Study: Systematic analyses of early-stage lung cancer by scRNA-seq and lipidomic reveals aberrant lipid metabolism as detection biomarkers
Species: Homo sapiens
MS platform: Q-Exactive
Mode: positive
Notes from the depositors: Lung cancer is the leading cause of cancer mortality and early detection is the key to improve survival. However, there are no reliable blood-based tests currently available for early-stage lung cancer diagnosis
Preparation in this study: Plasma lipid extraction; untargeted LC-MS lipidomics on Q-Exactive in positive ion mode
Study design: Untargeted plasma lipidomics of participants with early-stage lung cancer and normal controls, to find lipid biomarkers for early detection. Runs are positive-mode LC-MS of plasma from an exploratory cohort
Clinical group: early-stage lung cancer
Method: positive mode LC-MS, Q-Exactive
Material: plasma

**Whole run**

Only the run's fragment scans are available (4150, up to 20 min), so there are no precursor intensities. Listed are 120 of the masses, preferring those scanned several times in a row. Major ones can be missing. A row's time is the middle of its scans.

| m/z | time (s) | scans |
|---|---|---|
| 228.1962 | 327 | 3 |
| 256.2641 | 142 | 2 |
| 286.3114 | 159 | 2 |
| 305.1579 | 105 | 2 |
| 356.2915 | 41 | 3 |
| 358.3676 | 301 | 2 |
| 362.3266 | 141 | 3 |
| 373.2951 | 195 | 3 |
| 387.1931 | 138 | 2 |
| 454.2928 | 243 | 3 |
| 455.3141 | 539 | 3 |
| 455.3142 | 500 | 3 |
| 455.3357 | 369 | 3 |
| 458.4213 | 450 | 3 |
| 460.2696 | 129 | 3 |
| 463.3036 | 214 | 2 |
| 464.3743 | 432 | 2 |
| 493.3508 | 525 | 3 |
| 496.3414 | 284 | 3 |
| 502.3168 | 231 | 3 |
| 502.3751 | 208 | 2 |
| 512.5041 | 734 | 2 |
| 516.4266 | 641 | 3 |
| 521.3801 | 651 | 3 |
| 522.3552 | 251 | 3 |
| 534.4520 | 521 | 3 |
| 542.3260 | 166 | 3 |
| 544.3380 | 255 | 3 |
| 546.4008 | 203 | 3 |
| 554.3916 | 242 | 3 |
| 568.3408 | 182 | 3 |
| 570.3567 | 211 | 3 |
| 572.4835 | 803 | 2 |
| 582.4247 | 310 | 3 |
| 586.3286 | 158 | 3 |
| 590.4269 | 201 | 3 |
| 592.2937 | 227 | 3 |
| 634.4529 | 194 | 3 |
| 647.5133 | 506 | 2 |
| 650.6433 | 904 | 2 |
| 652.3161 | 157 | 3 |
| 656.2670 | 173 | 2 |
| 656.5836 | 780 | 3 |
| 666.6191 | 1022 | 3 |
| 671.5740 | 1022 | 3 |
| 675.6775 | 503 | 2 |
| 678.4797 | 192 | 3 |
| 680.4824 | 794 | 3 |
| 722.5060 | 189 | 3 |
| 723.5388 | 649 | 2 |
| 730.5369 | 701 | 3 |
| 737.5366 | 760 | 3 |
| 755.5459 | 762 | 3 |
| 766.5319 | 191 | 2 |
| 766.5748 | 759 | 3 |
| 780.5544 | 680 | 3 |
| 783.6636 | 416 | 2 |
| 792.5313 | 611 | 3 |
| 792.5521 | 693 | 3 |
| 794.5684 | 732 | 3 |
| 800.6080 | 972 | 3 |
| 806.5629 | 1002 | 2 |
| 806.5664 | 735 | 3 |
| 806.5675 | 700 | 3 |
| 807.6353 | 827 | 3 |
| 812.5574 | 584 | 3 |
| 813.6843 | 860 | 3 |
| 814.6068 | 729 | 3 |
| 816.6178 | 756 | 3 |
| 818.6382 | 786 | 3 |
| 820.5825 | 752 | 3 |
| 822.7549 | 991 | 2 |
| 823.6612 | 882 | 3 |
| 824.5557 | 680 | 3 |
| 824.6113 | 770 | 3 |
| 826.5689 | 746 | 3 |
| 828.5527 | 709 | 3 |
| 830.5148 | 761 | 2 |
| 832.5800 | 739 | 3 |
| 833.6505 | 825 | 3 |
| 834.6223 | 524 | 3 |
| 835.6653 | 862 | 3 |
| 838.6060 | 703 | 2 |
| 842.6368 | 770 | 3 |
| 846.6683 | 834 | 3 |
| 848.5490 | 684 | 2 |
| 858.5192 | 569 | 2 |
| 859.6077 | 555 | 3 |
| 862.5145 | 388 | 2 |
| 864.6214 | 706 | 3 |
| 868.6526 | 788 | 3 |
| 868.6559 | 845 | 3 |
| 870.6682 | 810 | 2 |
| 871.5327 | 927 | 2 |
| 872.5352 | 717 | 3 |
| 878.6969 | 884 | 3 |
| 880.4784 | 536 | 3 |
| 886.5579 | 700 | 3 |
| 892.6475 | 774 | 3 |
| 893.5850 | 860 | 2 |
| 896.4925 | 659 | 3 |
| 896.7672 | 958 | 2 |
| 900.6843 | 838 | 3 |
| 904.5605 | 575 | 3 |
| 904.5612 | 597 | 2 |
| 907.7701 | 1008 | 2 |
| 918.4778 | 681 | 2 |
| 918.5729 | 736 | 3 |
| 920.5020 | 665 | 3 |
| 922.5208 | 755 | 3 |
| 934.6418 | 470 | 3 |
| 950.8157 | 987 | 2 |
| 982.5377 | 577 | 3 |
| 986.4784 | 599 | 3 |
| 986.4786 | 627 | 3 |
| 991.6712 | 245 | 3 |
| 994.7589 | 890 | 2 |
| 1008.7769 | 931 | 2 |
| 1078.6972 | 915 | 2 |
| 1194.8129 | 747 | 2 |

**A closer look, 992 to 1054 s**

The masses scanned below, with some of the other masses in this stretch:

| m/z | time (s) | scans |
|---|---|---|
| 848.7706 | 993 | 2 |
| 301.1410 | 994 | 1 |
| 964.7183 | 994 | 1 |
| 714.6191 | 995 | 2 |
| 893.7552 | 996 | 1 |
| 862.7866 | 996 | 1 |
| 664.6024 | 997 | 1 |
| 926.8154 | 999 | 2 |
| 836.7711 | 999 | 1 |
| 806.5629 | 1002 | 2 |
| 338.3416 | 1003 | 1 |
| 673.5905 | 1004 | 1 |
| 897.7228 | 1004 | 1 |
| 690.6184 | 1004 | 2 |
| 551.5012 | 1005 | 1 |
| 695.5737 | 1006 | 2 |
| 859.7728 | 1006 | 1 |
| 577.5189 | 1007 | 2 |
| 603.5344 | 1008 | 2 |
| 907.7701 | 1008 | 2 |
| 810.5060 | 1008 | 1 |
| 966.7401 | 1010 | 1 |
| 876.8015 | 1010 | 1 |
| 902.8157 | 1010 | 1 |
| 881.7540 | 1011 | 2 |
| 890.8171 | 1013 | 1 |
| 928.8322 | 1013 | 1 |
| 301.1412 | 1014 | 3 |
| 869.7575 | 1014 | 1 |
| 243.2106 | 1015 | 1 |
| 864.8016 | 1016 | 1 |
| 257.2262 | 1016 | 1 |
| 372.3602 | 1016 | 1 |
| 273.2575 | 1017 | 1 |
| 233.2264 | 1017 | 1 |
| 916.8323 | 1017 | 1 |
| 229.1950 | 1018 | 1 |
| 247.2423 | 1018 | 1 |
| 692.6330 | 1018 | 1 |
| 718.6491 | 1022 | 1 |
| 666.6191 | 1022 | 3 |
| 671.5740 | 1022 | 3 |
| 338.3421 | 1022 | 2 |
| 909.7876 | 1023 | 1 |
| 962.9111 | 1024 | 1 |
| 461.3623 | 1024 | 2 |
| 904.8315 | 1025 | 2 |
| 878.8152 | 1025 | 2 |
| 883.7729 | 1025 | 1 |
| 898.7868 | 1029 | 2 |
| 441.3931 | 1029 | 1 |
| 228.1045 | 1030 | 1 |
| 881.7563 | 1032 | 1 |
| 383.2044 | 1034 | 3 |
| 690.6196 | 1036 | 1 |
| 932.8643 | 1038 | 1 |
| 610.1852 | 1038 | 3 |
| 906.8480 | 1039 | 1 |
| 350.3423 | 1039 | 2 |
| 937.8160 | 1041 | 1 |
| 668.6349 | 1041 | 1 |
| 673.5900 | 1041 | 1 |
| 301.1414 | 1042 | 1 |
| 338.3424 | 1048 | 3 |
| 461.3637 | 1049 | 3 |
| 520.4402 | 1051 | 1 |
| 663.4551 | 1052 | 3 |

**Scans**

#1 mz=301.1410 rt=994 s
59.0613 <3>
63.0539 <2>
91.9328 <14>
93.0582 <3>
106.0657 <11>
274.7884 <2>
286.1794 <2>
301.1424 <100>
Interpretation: Fragments with one fitting formula: 106.0657 C7H8N+, 59.0613 C2H7N2+.

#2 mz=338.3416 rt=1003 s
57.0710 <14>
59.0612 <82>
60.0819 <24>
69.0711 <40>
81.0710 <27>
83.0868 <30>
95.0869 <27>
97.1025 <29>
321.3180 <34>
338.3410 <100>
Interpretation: Likely formula C22H43NO ([M+H]+, ion C22H44NO+). Estimated probability 0.80.
Peak assignments: 338.3410 C22H44NO+ (precursor); 321.3180 C22H41O+ (loss of NH3); 97.1025 C7H13+; 95.0869 C7H11+; 83.0868 C6H11+; 81.0710 C6H9+; 69.0711 C5H9+; 60.0819 C3H10N+; 57.0710 C4H9+

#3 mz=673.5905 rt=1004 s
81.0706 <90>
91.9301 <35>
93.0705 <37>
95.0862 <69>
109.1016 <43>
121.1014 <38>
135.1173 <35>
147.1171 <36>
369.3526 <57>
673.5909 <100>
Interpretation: Likely the lipid CE 20:4 (C47H76O2, [M+H]+). Estimated probability 0.84.
Peak assignments: 673.5909 C47H77O2+ (precursor); 369.3526 C27H45+; 147.1171 C11H15+; 135.1173 C10H15+; 121.1014 C9H13+; 109.1016 C8H13+; 95.0862 C7H11+; 93.0705 C7H9+; 81.0706 C6H9+

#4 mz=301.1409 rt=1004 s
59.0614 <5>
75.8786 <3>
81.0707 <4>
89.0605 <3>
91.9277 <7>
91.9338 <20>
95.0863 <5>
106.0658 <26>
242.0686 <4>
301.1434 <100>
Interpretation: Ion formula probably C16H22NaO4+. A better scan would help confirm this.

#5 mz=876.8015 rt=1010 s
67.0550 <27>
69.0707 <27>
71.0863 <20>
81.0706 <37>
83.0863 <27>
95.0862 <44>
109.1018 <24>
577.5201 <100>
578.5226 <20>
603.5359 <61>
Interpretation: [M+NH4]+ of TG 52:2, C55H102O6 (rule-based lipid annotation).
Peak assignments: 603.5359 C39H71O4+; 577.5201 C37H69O4+; 109.1018 C8H13+; 95.0862 C7H11+; 83.0863 C6H11+; 81.0706 C6H9+; 71.0863 C5H11+; 69.0707 C5H9+; 67.0550 C5H7+

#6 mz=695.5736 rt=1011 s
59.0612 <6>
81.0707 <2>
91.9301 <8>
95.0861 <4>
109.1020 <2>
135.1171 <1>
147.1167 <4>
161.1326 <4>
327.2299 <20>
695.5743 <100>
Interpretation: Elutes with scan 3, and together they fit one molecule, C47H76O2, as [M+H]+ there and [M+Na]+ here. A weak lead: CE 20:4, C47H76O2, [M+Na]+. Estimated probability 0.63.
Peak assignments: 695.5743 C47H76NaO2+ (precursor); 327.2299 C20H32NaO2+; 161.1326 C12H17+; 147.1167 C11H15+; 135.1171 C10H15+; 109.1020 C8H13+; 95.0861 C7H11+; 81.0707 C6H9+

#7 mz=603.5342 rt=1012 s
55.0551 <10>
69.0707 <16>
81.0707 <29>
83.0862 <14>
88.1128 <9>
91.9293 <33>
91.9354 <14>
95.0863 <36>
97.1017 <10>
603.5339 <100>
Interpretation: Ion formula probably C39H71O4+.
Peak assignments: 603.5339 C39H71O4+ (precursor); 97.1017 C7H13+; 95.0863 C7H11+; 83.0862 C6H11+; 81.0707 C6H9+; 69.0707 C5H9+; 55.0551 C4H7+

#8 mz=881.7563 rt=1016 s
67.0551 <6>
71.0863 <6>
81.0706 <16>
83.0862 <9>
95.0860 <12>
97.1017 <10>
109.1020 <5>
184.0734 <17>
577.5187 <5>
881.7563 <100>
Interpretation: Appears at about the same time as scan 5, and the two masses fit one molecule, C55H102O6, as [M+NH4]+ there and [M+Na]+ here. Without that clue: Fragments with one fitting formula: 109.1020 C8H13+, 97.1017 C7H13+, 95.0860 C7H11+, 83.0862 C6H11+, 81.0706 C6H9+, 71.0863 C5H11+, 67.0551 C5H7+.

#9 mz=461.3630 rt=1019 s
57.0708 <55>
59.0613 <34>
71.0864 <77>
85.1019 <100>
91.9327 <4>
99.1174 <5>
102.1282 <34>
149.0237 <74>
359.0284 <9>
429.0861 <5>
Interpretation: Tentatively CC(C)CCCCCCCCOC(=O)c1ccccc1C(=O)OCCCCCCCC(C)C or a related isomer (C29H48O4, [M+H]+). Estimated probability 0.51. Class: Benzene and substituted derivatives.
Peak assignments: 149.0237 C8H5O3+; 99.1174 C7H15+; 85.1019 C6H13+; 71.0864 C5H11+; 57.0708 C4H9+
Structure candidates for C29H48O4 [M+H]+, most likely first: CC(C)CCCCCCCCOC(=O)c1ccccc1C(=O)OCCCCCCCC(C)C 0.08; 1-O-decyl 2-O-undecyl benzene-1,2-dicarboxylate, CCCCCCCCCCCOC(=O)c1ccccc1C(=O)OCCCCCCCCCC 0.08; CC(C)CCCCCCCCCCOC(=O)c1ccccc1C(=O)OCCCCCC(C)C 0.05; 1-O-decyl 2-O-(9-methyldecyl) benzene-1,2-dicarboxylate, CCCCCCCCCCOC(=O)c1ccccc1C(=O)OCCCCCCCCC(C)C 0.04; 2-O-(8-methylnonyl) 1-O-undecyl benzene-1,2-dicarboxylate, CCCCCCCCCCCOC(=O)c1ccccc1C(=O)OCCCCCCCC(C)C 0.03; none of these 0.72

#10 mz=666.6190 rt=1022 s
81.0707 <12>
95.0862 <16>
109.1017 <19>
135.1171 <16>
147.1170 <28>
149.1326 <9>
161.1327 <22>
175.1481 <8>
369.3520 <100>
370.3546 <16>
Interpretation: CE 18:2, C45H76O2, [M+NH4]+; cholesteryl ester by its class-specific fragments.
Peak assignments: 369.3520 C27H45+; 175.1481 C13H19+; 161.1327 C12H17+; 149.1326 C11H17+; 147.1170 C11H15+; 135.1171 C10H15+; 109.1017 C8H13+; 95.0862 C7H11+; 81.0707 C6H9+

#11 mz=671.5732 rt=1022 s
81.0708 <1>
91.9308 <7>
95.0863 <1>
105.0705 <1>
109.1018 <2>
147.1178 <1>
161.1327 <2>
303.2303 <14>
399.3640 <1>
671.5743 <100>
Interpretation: Comes out with scan 10, and together they fit one molecule, C45H76O2, as [M+NH4]+ there and [M+Na]+ here. Likely the lipid CE 18:2 (C45H76O2, [M+Na]+). Estimated probability 0.72.
Peak assignments: 671.5743 C45H76NaO2+ (precursor); 303.2303 C18H32NaO2+; 161.1327 C12H17+; 147.1178 C11H15+; 109.1018 C8H13+; 105.0705 C8H9+; 95.0863 C7H11+; 81.0708 C6H9+

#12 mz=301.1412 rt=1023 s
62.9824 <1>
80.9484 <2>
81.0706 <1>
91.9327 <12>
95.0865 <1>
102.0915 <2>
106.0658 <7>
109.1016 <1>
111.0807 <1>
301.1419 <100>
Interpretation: Ion formula probably C16H22NaO4+. A better scan would help confirm this.

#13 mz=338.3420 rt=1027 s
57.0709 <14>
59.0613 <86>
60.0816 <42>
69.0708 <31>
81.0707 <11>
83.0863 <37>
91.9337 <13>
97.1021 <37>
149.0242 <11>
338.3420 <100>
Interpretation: Likely formula C22H43NO ([M+H]+, ion C22H44NO+). Estimated probability 0.78.
Peak assignments: 338.3420 C22H44NO+ (precursor); 97.1021 C7H13+; 83.0863 C6H11+; 81.0707 C6H9+; 69.0708 C5H9+; 60.0816 C3H10N+; 57.0709 C4H9+

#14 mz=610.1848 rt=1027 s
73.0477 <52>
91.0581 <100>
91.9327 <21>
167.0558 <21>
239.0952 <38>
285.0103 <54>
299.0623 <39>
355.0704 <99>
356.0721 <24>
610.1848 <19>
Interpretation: Reads as siloxane background ion. Estimated probability 0.95.

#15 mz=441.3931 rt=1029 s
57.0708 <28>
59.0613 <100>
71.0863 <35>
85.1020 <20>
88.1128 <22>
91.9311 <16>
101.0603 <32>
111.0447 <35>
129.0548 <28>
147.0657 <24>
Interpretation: Likely formula C27H52O4 ([M+H]+, ion C27H53O4+). Estimated probability 0.90. Class: Fatty Acyls.
Peak assignments: 147.0657 C6H11O4+; 129.0548 C6H9O3+; 111.0447 C6H7O2+; 101.0603 C5H9O2+; 85.1020 C6H13+; 71.0863 C5H11+; 57.0708 C4H9+
Structure candidates for C27H52O4 [M+H]+, most likely first: CCCCCCCCCCCCCOC(=O)CCCCC(=O)OCCCCCCCC (in silico) 0.14; none of these 0.86

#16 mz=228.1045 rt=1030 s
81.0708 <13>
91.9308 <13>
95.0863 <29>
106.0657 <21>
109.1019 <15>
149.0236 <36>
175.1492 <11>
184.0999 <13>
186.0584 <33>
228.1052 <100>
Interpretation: Ion formula probably C11H18NO2S+. This spectrum alone may not be enough to confirm it. Estimated probability 0.63.
Peak assignments: 228.1052 C11H18NO2S+ (precursor); 186.0584 C8H12NO2S+ (loss of C3H6); 109.1019 C8H13+; 106.0657 C7H8N+; 95.0863 C7H11+; 81.0708 C6H9+

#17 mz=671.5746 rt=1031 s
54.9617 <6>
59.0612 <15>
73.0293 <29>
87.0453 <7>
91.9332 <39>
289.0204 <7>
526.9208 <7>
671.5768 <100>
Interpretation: Elutes with scan 10, and the two masses fit one molecule, C45H76O2, as [M+NH4]+ there and [M+Na]+ here. That would make the ion C45H76NaO2+.

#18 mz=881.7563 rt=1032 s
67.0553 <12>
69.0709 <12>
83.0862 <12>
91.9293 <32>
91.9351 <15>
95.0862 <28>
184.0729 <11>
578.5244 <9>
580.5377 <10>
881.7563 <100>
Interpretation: Fragments with one fitting formula: 95.0862 C7H11+, 83.0862 C6H11+, 69.0709 C5H9+, 67.0553 C5H7+.

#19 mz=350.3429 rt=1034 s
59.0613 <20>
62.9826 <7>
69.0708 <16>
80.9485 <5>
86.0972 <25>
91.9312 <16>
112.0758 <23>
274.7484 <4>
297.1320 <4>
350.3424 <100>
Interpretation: Likely formula C23H43NO ([M+H]+, ion C23H44NO+). Estimated probability 0.87. Class: Piperidines.
Peak assignments: 350.3424 C23H44NO+ (precursor); 112.0758 C6H10NO+; 86.0972 C5H12N+; 69.0708 C5H9+

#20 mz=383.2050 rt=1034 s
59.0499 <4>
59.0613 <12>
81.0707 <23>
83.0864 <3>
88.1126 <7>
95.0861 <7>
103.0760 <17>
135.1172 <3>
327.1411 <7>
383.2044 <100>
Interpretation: Likely Tributyl citrate, CCCCOC(=O)CC(O)(CC(=O)OCCCC)C(=O)OCCCC (C18H32O7, [M+Na]+). Estimated probability 0.79.
Peak assignments: 383.2044 C18H32NaO7+ (precursor); 327.1411 C14H24NaO7+ (loss of C4H8); 135.1172 C10H15+; 103.0760 C5H11O2+ (*C(=O)OCCCC); 95.0861 C7H11+; 83.0864 C6H11+; 81.0707 C6H9+; 59.0499 C3H7O+
Structure candidates for C18H32O7 [M+Na]+, most likely first: Tributyl citrate, CCCCOC(=O)CC(O)(CC(=O)OCCCC)C(=O)OCCCC 0.79; none of these 0.21

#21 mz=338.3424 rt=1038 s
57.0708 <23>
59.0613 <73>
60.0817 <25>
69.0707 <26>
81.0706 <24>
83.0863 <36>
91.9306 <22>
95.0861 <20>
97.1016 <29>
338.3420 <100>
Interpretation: Likely formula C22H43NO ([M+H]+, ion C22H44NO+). Estimated probability 0.81.
Peak assignments: 338.3420 C22H44NO+ (precursor); 97.1016 C7H13+; 95.0861 C7H11+; 83.0863 C6H11+; 81.0706 C6H9+; 69.0707 C5H9+; 60.0817 C3H10N+; 57.0708 C4H9+

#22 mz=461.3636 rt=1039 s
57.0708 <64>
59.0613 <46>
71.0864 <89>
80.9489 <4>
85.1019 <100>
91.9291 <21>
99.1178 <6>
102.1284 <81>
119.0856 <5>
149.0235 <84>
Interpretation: Likely formula C29H48O4 ([M+H]+, ion C29H49O4+). Estimated probability 0.87.
Peak assignments: 149.0235 C8H5O3+; 119.0856 C9H11+; 99.1178 C7H15+; 85.1019 C6H13+; 71.0864 C5H11+; 57.0708 C4H9+

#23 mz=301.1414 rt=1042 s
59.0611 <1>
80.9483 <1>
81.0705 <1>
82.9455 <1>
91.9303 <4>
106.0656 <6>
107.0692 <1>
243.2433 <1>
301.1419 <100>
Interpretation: Ion formula probably C16H22NaO4+. A better scan would help confirm this.

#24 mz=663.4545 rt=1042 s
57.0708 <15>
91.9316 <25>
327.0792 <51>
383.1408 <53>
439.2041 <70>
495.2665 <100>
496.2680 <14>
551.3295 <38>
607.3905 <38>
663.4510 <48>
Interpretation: Likely Tris(2,4-di-tert-butylphenyl)phosphate, CC(C)(C)c1ccc(OP(=O)(Oc2ccc(C(C)(C)C)cc2C(C)(C)C)Oc2ccc(C(C)(C)C)cc2C(C)(C)C)c(C(C)(C)C)c1 or a close isomer (C42H63O4P, [M+H]+). Estimated probability 0.78. Class: Organic phosphoric acids and derivatives.
Peak assignments: 663.4510 C42H64O4P+ (precursor); 607.3905 C38H56O4P+ (loss of C4H8); 551.3295 C34H48O4P+; 495.2665 C30H40O4P+; 439.2041 C26H32O4P+; 383.1408 C22H24O4P+; 327.0792 C18H16O4P+; 57.0708 C4H9+
Structure candidates for C42H63O4P [M+H]+, most likely first: Tris(2,4-di-tert-butylphenyl)phosphate, CC(C)(C)c1ccc(OP(=O)(Oc2ccc(C(C)(C)C)cc2C(C)(C)C)Oc2ccc(C(C)(C)C)cc2C(C)(C)C)c(C(C)(C)C)c1 0.30; tris(3,5-ditert-butylphenyl) phosphate, CC(C)(C)c1cc(OP(=O)(Oc2cc(C(C)(C)C)cc(C(C)(C)C)c2)Oc2cc(C(C)(C)C)cc(C(C)(C)C)c2)cc(C(C)(C)C)c1 0.05; tris[2-(2,4,4-trimethylpentan-2-yl)phenyl] phosphate, CC(C)(C)CC(C)(C)c1ccccc1OP(=O)(Oc1ccccc1C(C)(C)CC(C)(C)C)Oc1ccccc1C(C)(C)CC(C)(C)C 0.05; none of these 0.60

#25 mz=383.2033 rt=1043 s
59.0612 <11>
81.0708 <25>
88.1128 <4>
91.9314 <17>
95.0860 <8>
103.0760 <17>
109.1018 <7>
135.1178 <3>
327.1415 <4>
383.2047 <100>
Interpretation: Ion formula probably C18H32NaO7+. A better scan would help confirm this. Estimated probability 0.87.
Peak assignments: 383.2047 C18H32NaO7+ (precursor); 327.1415 C14H24NaO7+ (loss of C4H8); 135.1178 C10H15+; 109.1018 C8H13+; 103.0760 C5H11O2+; 95.0860 C7H11+; 81.0708 C6H9+
Structure candidates for C18H32O7 [M+Na]+, most likely first: Tributyl citrate, CCCCOC(=O)CC(O)(CC(=O)OCCCC)C(=O)OCCCC 0.29; tris(2-methylpropyl) 2-hydroxypropane-1,2,3-tricarboxylate, CC(C)COC(=O)CC(O)(CC(=O)OCC(C)C)C(=O)OCC(C)C 0.03; none of these 0.68

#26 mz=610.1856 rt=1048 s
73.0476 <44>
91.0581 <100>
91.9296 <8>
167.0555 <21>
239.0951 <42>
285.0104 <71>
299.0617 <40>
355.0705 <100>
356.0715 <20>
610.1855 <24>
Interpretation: Reads as siloxane background ion. Estimated probability 0.95.

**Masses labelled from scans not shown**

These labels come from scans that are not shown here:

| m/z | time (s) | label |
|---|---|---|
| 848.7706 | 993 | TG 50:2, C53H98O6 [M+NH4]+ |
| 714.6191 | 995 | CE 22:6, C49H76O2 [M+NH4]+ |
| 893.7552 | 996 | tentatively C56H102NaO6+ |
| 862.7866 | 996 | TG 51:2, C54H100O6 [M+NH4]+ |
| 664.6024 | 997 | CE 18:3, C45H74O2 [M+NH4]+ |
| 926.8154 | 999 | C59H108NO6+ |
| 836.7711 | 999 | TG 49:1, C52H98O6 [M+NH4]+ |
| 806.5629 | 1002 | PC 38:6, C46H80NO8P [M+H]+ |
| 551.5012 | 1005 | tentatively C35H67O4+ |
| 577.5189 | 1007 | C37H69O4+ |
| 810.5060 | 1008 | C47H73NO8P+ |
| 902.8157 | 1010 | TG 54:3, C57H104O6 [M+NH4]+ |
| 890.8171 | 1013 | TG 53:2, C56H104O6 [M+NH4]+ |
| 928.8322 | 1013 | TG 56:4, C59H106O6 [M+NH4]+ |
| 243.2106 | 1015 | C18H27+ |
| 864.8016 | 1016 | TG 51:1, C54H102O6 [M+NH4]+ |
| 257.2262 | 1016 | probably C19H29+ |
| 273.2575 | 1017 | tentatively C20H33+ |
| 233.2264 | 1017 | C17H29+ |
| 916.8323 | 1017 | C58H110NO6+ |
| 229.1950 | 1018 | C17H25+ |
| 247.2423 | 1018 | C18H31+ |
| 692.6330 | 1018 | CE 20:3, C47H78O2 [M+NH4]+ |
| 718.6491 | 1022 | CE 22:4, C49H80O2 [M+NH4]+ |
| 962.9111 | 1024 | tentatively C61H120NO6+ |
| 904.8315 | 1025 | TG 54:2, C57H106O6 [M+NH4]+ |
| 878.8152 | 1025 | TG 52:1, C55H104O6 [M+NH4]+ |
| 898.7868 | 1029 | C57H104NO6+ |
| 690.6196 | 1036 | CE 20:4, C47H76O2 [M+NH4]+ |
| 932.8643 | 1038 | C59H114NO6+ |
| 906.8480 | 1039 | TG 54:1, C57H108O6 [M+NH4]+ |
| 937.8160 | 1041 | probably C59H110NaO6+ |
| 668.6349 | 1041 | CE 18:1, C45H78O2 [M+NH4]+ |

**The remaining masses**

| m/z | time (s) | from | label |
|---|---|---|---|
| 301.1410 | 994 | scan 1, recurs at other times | unknown (perhaps background, or a peak's tail) |
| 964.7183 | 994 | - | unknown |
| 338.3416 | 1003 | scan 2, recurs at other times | probably C22H43NO [M+H]+ (perhaps background, or a peak's tail) |
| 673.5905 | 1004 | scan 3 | likely CE 20:4, C47H76O2 [M+H]+ |
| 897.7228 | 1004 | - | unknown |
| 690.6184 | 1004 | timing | probably [M+NH4]+ of the molecule that gives 673.5905 (likely CE 20:4) |
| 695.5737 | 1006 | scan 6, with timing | probably [M+Na]+ of the molecule that gives 673.5905 (likely CE 20:4) |
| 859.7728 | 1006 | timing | probably [M+H]+ of the molecule that gives 876.8015 (TG 52:2) |
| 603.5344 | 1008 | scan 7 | tentatively C39H71O4+ |
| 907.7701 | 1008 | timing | probably [M+Na]+ of the molecule that gives 902.8157 (TG 54:3) |
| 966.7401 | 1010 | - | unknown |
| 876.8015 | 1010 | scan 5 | TG 52:2, C55H102O6 [M+NH4]+ |
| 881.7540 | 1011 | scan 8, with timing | probably [M+Na]+ of the molecule that gives 876.8015 (TG 52:2) |
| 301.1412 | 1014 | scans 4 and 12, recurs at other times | tentatively C16H22NaO4+ (perhaps background, or a peak's tail) |
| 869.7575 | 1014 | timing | probably [M+Na]+ of the molecule that gives 864.8016 (TG 51:1) |
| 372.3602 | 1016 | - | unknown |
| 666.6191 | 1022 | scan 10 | CE 18:2, C45H76O2 [M+NH4]+ |
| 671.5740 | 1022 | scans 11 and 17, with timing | probably [M+Na]+ of the molecule that gives 666.6191 (CE 18:2) |
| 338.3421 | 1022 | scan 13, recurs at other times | probably C22H43NO [M+H]+ (perhaps background, or a peak's tail) |
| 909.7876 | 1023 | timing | probably [M+Na]+ of the molecule that gives 904.8315 (TG 54:2) |
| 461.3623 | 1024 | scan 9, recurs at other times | tentatively CC(C)CCCCCCCCOC(=O)c1ccccc1C(=O)OCCCCCCCC(C)C or an isomer, C29H48O4 [M+H]+, usually a lab contaminant (perhaps background, or a peak's tail) |
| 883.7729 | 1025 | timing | probably [M+Na]+ of the molecule that gives 878.8152 (TG 52:1) |
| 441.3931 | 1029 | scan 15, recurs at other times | probably C27H52O4 [M+H]+ (perhaps background, or a peak's tail) |
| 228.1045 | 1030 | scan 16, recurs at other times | tentatively C11H18NO2S+ (perhaps background, or a peak's tail) |
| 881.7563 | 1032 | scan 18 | unknown |
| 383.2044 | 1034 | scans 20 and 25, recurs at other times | likely Tributyl citrate, C18H32O7 [M+Na]+, usually a lab contaminant (perhaps background, or a peak's tail) |
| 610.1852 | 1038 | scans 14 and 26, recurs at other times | probably a siloxane background ion (perhaps background, or a peak's tail) |
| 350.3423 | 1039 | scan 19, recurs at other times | probably C23H43NO [M+H]+ (perhaps background, or a peak's tail) |
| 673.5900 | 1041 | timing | probably [M+Na]+ of the molecule that gives 668.6349 (CE 18:1) |
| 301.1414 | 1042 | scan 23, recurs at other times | tentatively C16H22NaO4+ (perhaps background, or a peak's tail) |
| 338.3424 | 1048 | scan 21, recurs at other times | probably C22H43NO [M+H]+ (perhaps background, or a peak's tail) |
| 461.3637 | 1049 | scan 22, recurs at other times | probably C29H48O4 [M+H]+ (perhaps background, or a peak's tail) |
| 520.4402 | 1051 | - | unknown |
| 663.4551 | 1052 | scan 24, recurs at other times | likely Tris(2,4-di-tert-butylphenyl)phosphate or an isomer, C42H63O4P [M+H]+, usually a lab contaminant (perhaps background, or a peak's tail) |

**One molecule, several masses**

- At 1004 s, 3 masses probably come from one molecule, likely CE 20:4 (C47H76O2): 673.5905 [M+H]+, 695.5737 [M+Na]+ and 690.6184 [M+NH4]+.
- At 1010 s, 3 masses probably come from one molecule, TG 52:2 (C55H102O6): 876.8015 [M+NH4]+, 859.7728 [M+H]+ and 881.7540 [M+Na]+.
- At 1010 s, 2 masses probably come from one molecule, TG 54:3 (C57H104O6): 902.8157 [M+NH4]+ and 907.7701 [M+Na]+.
- At 1016 s, 2 masses probably come from one molecule, TG 51:1 (C54H102O6): 864.8016 [M+NH4]+ and 869.7575 [M+Na]+.
- At 1022 s, 2 masses probably come from one molecule, CE 18:2 (C45H76O2): 666.6191 [M+NH4]+ and 671.5740 [M+Na]+.
- At 1025 s, 2 masses probably come from one molecule, TG 54:2 (C57H106O6): 904.8315 [M+NH4]+ and 909.7876 [M+Na]+.
- At 1025 s, 2 masses probably come from one molecule, TG 52:1 (C55H104O6): 878.8152 [M+NH4]+ and 883.7729 [M+Na]+.
- At 1041 s, 2 masses probably come from one molecule, CE 18:1 (C45H78O2): 668.6349 [M+NH4]+ and 673.5900 [M+Na]+.